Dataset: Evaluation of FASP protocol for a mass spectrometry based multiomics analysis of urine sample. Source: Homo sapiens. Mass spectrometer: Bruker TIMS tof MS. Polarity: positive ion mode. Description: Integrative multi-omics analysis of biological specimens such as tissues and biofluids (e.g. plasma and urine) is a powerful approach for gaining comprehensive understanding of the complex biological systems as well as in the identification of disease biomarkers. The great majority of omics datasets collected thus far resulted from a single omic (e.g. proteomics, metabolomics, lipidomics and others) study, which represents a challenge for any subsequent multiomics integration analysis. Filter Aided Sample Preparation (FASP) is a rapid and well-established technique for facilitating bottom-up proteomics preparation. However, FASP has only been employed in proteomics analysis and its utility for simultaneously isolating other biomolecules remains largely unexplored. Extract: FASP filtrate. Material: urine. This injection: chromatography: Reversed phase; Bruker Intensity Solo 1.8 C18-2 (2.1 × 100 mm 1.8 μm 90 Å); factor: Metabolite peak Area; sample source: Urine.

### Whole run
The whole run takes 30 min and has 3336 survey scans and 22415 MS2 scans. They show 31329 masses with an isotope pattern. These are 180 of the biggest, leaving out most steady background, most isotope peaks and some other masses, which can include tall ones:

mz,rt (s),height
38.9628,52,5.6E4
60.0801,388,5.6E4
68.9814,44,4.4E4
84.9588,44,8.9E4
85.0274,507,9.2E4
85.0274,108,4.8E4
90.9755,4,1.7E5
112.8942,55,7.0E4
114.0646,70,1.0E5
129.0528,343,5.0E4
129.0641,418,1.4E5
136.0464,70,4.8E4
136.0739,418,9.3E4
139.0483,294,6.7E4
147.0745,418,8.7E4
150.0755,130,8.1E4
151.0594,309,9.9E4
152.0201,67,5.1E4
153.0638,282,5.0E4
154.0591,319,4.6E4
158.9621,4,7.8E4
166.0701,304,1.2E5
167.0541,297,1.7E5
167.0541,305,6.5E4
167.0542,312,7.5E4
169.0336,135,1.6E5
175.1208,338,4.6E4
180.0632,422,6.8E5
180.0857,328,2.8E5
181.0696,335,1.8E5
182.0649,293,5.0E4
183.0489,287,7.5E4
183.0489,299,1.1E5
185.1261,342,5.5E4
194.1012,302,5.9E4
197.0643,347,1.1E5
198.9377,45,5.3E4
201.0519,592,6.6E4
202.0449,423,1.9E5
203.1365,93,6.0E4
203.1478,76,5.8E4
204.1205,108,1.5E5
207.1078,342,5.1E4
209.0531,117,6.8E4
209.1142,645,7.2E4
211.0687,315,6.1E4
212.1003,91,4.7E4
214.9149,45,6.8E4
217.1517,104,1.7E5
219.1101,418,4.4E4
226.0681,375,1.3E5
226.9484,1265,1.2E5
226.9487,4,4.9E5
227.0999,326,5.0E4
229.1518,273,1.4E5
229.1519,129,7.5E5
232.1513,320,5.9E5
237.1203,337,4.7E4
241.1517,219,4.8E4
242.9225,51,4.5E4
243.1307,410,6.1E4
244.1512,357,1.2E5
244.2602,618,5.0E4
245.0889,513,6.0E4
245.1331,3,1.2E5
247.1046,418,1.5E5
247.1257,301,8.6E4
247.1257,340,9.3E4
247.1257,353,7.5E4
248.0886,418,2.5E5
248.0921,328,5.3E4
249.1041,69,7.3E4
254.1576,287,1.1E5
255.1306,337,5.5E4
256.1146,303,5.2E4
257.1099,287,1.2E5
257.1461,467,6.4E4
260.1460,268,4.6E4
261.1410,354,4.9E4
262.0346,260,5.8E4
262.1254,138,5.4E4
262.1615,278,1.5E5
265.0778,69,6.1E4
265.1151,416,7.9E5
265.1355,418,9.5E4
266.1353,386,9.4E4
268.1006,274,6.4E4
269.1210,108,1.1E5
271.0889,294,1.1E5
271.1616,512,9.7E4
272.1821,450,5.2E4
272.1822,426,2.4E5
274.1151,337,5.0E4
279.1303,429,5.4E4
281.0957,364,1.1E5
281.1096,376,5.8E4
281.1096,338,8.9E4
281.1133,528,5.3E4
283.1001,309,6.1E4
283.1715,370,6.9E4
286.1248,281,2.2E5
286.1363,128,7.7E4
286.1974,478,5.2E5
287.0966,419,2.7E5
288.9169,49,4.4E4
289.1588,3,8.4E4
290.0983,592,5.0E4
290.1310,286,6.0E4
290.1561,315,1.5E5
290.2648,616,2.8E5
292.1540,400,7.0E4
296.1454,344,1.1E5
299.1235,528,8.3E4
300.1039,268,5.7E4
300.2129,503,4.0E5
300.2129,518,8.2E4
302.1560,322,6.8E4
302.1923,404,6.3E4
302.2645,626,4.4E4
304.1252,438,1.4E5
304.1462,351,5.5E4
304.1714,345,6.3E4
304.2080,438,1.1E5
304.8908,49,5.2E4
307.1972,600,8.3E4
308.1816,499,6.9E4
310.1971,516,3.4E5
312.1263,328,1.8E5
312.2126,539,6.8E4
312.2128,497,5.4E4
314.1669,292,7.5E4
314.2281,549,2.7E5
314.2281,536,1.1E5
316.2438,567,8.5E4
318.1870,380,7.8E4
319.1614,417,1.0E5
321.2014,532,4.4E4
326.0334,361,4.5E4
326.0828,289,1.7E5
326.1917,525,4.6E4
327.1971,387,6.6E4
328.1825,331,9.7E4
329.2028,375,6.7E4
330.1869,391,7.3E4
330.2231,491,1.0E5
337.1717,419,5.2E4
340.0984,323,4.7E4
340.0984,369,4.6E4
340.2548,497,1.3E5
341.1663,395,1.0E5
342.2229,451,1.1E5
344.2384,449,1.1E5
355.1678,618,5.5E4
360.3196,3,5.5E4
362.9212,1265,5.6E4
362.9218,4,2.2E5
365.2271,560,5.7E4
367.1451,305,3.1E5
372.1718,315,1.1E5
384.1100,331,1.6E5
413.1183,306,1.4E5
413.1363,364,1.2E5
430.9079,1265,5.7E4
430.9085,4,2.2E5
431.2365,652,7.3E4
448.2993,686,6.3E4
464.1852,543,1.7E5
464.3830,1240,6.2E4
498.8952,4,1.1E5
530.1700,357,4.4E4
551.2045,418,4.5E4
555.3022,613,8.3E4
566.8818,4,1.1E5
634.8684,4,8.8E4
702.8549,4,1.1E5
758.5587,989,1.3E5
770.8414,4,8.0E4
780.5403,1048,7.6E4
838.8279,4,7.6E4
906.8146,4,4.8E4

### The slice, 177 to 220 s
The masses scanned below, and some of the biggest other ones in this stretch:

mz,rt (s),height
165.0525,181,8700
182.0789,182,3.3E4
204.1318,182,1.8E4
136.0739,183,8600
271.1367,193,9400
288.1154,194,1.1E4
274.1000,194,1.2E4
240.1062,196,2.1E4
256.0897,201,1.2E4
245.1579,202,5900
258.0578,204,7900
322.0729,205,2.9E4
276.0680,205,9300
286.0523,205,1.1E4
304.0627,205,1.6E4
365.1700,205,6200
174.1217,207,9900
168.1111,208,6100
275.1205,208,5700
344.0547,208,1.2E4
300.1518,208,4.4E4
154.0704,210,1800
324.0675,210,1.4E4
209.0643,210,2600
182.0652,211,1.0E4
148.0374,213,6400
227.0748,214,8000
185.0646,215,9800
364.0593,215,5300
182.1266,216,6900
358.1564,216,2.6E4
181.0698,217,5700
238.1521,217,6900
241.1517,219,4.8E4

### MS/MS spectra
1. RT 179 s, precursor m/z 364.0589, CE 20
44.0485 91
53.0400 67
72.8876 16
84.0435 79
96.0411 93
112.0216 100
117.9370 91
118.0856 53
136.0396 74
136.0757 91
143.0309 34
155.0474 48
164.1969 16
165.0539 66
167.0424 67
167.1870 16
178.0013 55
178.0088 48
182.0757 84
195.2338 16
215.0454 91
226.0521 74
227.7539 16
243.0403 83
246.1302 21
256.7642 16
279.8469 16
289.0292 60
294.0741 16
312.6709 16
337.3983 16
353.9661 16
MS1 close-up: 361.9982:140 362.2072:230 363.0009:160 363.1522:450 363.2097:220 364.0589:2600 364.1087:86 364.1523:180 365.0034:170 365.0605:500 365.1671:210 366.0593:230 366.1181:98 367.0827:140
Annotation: Neutral losses: C2H5NO2 to 289.0292. Small ions: 118.0856 C5H12NO2+, 53.0400 C4H5+, 44.0485 C2H6N+.

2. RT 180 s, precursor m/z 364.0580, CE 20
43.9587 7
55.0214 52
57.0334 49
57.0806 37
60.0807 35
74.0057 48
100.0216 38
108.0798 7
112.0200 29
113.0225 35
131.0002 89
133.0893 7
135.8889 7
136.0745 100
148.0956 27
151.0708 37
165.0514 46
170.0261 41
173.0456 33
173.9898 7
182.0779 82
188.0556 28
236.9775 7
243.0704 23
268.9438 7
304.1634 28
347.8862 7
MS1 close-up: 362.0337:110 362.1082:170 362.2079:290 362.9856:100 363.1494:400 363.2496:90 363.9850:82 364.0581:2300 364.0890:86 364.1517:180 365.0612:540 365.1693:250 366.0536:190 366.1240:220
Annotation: Small ions: 148.0956 C6H14NO3+, 60.0807 C3H10N+, 57.0334 C3H5O+.

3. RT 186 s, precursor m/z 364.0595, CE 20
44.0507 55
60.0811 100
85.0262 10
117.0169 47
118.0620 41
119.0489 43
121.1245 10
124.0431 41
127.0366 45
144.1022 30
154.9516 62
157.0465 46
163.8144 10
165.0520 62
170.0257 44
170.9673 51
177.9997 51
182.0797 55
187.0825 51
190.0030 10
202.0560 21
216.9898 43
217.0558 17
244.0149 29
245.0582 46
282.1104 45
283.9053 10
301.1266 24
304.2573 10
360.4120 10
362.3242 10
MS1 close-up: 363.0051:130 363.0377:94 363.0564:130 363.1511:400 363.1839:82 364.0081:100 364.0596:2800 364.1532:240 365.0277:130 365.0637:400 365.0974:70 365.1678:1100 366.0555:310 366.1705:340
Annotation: Small ions: 60.0811 C3H10N+, 44.0507 C2H6N+.

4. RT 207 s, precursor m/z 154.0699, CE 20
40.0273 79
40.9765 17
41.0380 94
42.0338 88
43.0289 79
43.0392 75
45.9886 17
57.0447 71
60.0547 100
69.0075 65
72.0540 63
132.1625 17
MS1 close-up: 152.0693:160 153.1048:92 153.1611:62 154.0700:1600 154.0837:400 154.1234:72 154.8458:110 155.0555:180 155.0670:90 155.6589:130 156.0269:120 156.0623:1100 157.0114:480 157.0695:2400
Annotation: Candidate ion formulas, none certain: C5H8N5O+ 0.15. Small ions: 69.0075 C2HN2O+, 57.0447 C2H5N2+, 42.0338 C2H4N+, 41.0380 C3H5+.

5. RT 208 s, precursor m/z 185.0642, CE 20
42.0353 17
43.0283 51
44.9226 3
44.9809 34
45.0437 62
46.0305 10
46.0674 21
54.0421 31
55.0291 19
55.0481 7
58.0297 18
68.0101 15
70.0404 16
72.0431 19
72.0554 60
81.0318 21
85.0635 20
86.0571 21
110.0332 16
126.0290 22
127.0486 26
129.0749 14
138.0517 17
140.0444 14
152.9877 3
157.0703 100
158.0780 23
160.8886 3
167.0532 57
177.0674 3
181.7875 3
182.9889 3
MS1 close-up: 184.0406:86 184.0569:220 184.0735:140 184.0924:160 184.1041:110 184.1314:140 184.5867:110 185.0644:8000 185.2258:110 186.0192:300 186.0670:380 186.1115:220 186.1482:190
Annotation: Ion C6H9N4O3+, likely [M+H]+ of C6H8N4O3; structure open. Likely class: Diazines. A better scan would help confirm this.
Peak assignments: 42.0353 C2H4N+ loss of C4H5N3O3 | 55.0291 C2H3N2+ loss of C4H6N2O3 | 58.0297 C2H4NO+ loss of C4H5N3O2 | 72.0431 C3H6NO+ loss of C3H3N3O2 | 110.0332 C4H4N3O+ loss of C2H5NO2 | 126.0290 C4H4N3O2+ loss of C2H5NO | 127.0486 C5H7N2O2+ loss of CH2N2O | 129.0749 C4H9N4O+ loss of C2O2 | 140.0444 C5H6N3O2+ loss of CH3NO | 157.0703 C5H9N4O2+ loss of CO

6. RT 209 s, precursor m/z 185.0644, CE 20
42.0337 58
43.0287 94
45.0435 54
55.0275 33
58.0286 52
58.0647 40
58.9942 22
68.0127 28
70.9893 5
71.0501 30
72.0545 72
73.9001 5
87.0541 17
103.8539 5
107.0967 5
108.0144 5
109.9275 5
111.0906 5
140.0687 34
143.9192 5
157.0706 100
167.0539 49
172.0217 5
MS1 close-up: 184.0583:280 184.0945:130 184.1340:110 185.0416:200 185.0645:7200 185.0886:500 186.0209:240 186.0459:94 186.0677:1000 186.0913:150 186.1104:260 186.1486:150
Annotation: Ion C6H9N4O3+, likely [M+H]+ of C6H8N4O3; structure open. A better scan would help confirm this.
Peak assignments: 42.0337 C2H4N+ loss of C4H5N3O3 | 55.0275 C2H3N2+ loss of C4H6N2O3 | 58.0286 C2H4NO+ loss of C4H5N3O2 | 58.0647 C3H8N+ loss of C3HN3O3 | 68.0127 C3H2NO+ loss of C3H7N3O2 | 71.0501 C4H7O+ loss of C2H2N4O2 | 87.0541 C3H7N2O+ loss of C3H2N2O2 | 157.0706 C5H9N4O2+ loss of CO | 167.0539 C6H7N4O2+ loss of H2O

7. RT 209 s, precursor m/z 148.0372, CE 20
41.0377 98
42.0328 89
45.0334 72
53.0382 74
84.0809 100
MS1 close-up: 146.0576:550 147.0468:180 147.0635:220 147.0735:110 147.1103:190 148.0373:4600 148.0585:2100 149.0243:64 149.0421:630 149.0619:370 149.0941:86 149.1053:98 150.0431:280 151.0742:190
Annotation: Tentative composition C8H6NO2+. A better scan would help confirm this.

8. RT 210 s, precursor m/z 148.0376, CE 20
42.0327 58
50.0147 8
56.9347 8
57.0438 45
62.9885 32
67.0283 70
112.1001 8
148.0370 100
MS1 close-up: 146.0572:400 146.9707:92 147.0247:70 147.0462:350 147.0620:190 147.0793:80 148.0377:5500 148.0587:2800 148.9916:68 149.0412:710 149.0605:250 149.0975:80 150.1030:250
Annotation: Tentative composition C8H6NO2+. A better scan would help confirm this.

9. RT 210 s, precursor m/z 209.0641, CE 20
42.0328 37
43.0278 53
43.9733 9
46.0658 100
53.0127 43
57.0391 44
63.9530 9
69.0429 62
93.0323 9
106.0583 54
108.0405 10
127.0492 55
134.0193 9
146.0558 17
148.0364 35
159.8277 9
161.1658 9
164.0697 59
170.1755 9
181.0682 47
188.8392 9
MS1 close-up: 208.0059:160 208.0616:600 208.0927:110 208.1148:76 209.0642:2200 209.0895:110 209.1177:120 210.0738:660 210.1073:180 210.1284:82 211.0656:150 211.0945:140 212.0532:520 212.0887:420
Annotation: Candidate ion formulas, none certain: C8H9N4O3+ 0.14. Neutral losses: CO to 181.0682. Small ions: 69.0429 C3H5N2+, 53.0127 C2HN2+, 46.0658 C2H8N+, 42.0328 C2H4N+.

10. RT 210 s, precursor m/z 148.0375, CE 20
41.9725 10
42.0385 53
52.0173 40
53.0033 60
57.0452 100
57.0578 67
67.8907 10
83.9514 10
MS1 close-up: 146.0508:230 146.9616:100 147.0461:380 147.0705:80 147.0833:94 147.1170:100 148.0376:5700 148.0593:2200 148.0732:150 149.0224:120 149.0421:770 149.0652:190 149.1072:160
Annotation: Ion formula C8H6NO2+; adduct and structure open. A better scan would help confirm this. Much of the strong signal is not assigned to this ion.

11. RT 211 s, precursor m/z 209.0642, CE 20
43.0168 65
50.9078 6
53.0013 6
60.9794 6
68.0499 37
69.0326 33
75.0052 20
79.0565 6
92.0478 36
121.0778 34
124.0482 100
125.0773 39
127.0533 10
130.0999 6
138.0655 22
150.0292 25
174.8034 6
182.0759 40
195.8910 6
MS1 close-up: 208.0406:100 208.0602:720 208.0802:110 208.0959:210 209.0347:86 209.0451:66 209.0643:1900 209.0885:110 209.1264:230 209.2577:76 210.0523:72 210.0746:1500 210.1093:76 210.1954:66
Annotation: Small ions: 43.0168 C2H3O+.

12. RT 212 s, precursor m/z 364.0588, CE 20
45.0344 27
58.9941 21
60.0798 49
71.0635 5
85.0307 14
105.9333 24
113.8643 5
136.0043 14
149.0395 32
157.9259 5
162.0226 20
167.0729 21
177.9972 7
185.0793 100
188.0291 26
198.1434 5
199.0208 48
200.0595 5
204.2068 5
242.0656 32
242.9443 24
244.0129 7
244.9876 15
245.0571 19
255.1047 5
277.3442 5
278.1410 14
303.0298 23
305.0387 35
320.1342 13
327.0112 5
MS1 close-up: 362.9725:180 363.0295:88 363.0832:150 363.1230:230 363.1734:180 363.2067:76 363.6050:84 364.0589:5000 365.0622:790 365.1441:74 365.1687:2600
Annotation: Tentative composition C14H15NNaO9+. Another ion of the same compound would help confirm this.
Peak assignments: 45.0344 C2H5O+ | 60.0798 C3H10N+ | 177.9972 C4H4NO7+ loss of C10H11NaO2 | 188.0291 C8H7NNaO3+ loss of C6H8O6 | 242.0656 C10H12NO6+ loss of C4H3NaO3 | 244.9876 C6H6NaO9+ loss of C8H9N

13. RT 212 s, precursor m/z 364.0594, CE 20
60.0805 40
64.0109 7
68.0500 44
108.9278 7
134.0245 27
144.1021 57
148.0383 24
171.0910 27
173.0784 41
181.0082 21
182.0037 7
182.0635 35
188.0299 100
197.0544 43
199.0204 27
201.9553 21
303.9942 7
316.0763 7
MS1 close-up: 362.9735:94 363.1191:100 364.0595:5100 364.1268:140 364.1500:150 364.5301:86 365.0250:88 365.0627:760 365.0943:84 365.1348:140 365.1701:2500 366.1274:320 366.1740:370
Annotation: Tentative composition C14H15NNaO9+. Another ion of the same compound would help confirm this.
Peak assignments: 60.0805 C3H10N+ | 68.0500 C4H6N+ | 134.0245 C7H4NO2+ | 148.0383 C8H6NO2+ | 181.0082 C6H6NaO5+ loss of C8H9NO4 | 182.0037 C5H5NNaO5+ loss of C9H10O4 | 188.0299 C8H7NNaO3+ loss of C6H8O6 | 197.0544 C11H10NaO2+ loss of C3H5NO7

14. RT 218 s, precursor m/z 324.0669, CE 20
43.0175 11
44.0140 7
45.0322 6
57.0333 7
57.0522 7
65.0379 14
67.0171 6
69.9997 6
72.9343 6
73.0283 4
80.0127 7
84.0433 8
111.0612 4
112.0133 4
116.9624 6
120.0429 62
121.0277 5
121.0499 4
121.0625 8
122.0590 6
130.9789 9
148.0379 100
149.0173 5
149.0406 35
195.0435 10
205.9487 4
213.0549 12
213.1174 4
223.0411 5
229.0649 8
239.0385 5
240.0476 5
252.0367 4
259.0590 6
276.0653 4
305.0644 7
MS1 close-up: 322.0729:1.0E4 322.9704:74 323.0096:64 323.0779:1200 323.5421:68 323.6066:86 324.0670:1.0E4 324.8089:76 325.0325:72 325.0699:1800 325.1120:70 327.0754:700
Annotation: Candidate ion formulas, none certain: C18H14NO3S+ 0.46. Neutral losses: C6H8O6 to 148.0379. Small ions: 57.0333 C3H5O+, 45.0322 C2H5O+, 43.0175 C2H3O+.

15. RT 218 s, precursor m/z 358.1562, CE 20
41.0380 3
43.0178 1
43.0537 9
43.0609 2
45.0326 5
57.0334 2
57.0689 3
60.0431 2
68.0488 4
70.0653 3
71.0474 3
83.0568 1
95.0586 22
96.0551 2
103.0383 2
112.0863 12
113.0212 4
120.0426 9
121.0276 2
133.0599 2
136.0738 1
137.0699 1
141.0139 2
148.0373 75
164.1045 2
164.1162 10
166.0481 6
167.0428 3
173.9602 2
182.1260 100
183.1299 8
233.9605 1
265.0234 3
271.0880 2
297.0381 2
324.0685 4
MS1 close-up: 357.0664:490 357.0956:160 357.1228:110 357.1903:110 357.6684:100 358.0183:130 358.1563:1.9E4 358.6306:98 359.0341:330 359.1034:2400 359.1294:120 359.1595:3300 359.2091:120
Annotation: Neutral losses: C6H8O6 to 182.1260. Small ions: 45.0326 C2H5O+, 43.0537 C3H7+.

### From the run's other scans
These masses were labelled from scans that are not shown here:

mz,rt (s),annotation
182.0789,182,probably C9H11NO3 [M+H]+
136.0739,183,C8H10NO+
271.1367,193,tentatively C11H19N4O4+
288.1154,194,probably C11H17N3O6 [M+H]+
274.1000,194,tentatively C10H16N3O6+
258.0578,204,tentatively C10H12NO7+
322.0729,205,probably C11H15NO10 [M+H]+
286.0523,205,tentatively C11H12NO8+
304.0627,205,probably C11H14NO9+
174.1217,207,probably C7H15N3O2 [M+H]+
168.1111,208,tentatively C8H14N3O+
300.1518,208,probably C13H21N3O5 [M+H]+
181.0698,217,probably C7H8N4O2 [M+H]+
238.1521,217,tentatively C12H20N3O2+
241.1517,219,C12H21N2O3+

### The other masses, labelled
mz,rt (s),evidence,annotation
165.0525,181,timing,probably [M+H-NH3]+ of the molecule that gives 182.0789 (C9H11NO3)
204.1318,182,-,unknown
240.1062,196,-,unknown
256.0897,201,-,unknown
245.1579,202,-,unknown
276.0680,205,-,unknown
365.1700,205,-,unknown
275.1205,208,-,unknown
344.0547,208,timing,probably [M+Na]+ of the molecule that gives 322.0729 (C11H15NO10)
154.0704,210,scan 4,unknown
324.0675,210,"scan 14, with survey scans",probably an isotope peak of 322.0729
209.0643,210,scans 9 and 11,unknown
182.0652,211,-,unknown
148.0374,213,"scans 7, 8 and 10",tentatively C8H6NO2+
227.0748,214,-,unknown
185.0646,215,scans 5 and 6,probably C6H8N4O3 [M+H]+
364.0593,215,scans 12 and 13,tentatively C14H15NNaO9+
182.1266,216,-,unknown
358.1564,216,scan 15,unknown

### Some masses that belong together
- At 182 s, 2 masses probably come from one molecule, C9H11NO3: 182.0789 [M+H]+ and 165.0525 [M+H-NH3]+.
- At 205 s, 2 masses probably come from one molecule, C11H15NO10: 322.0729 [M+H]+ and 344.0547 [M+Na]+.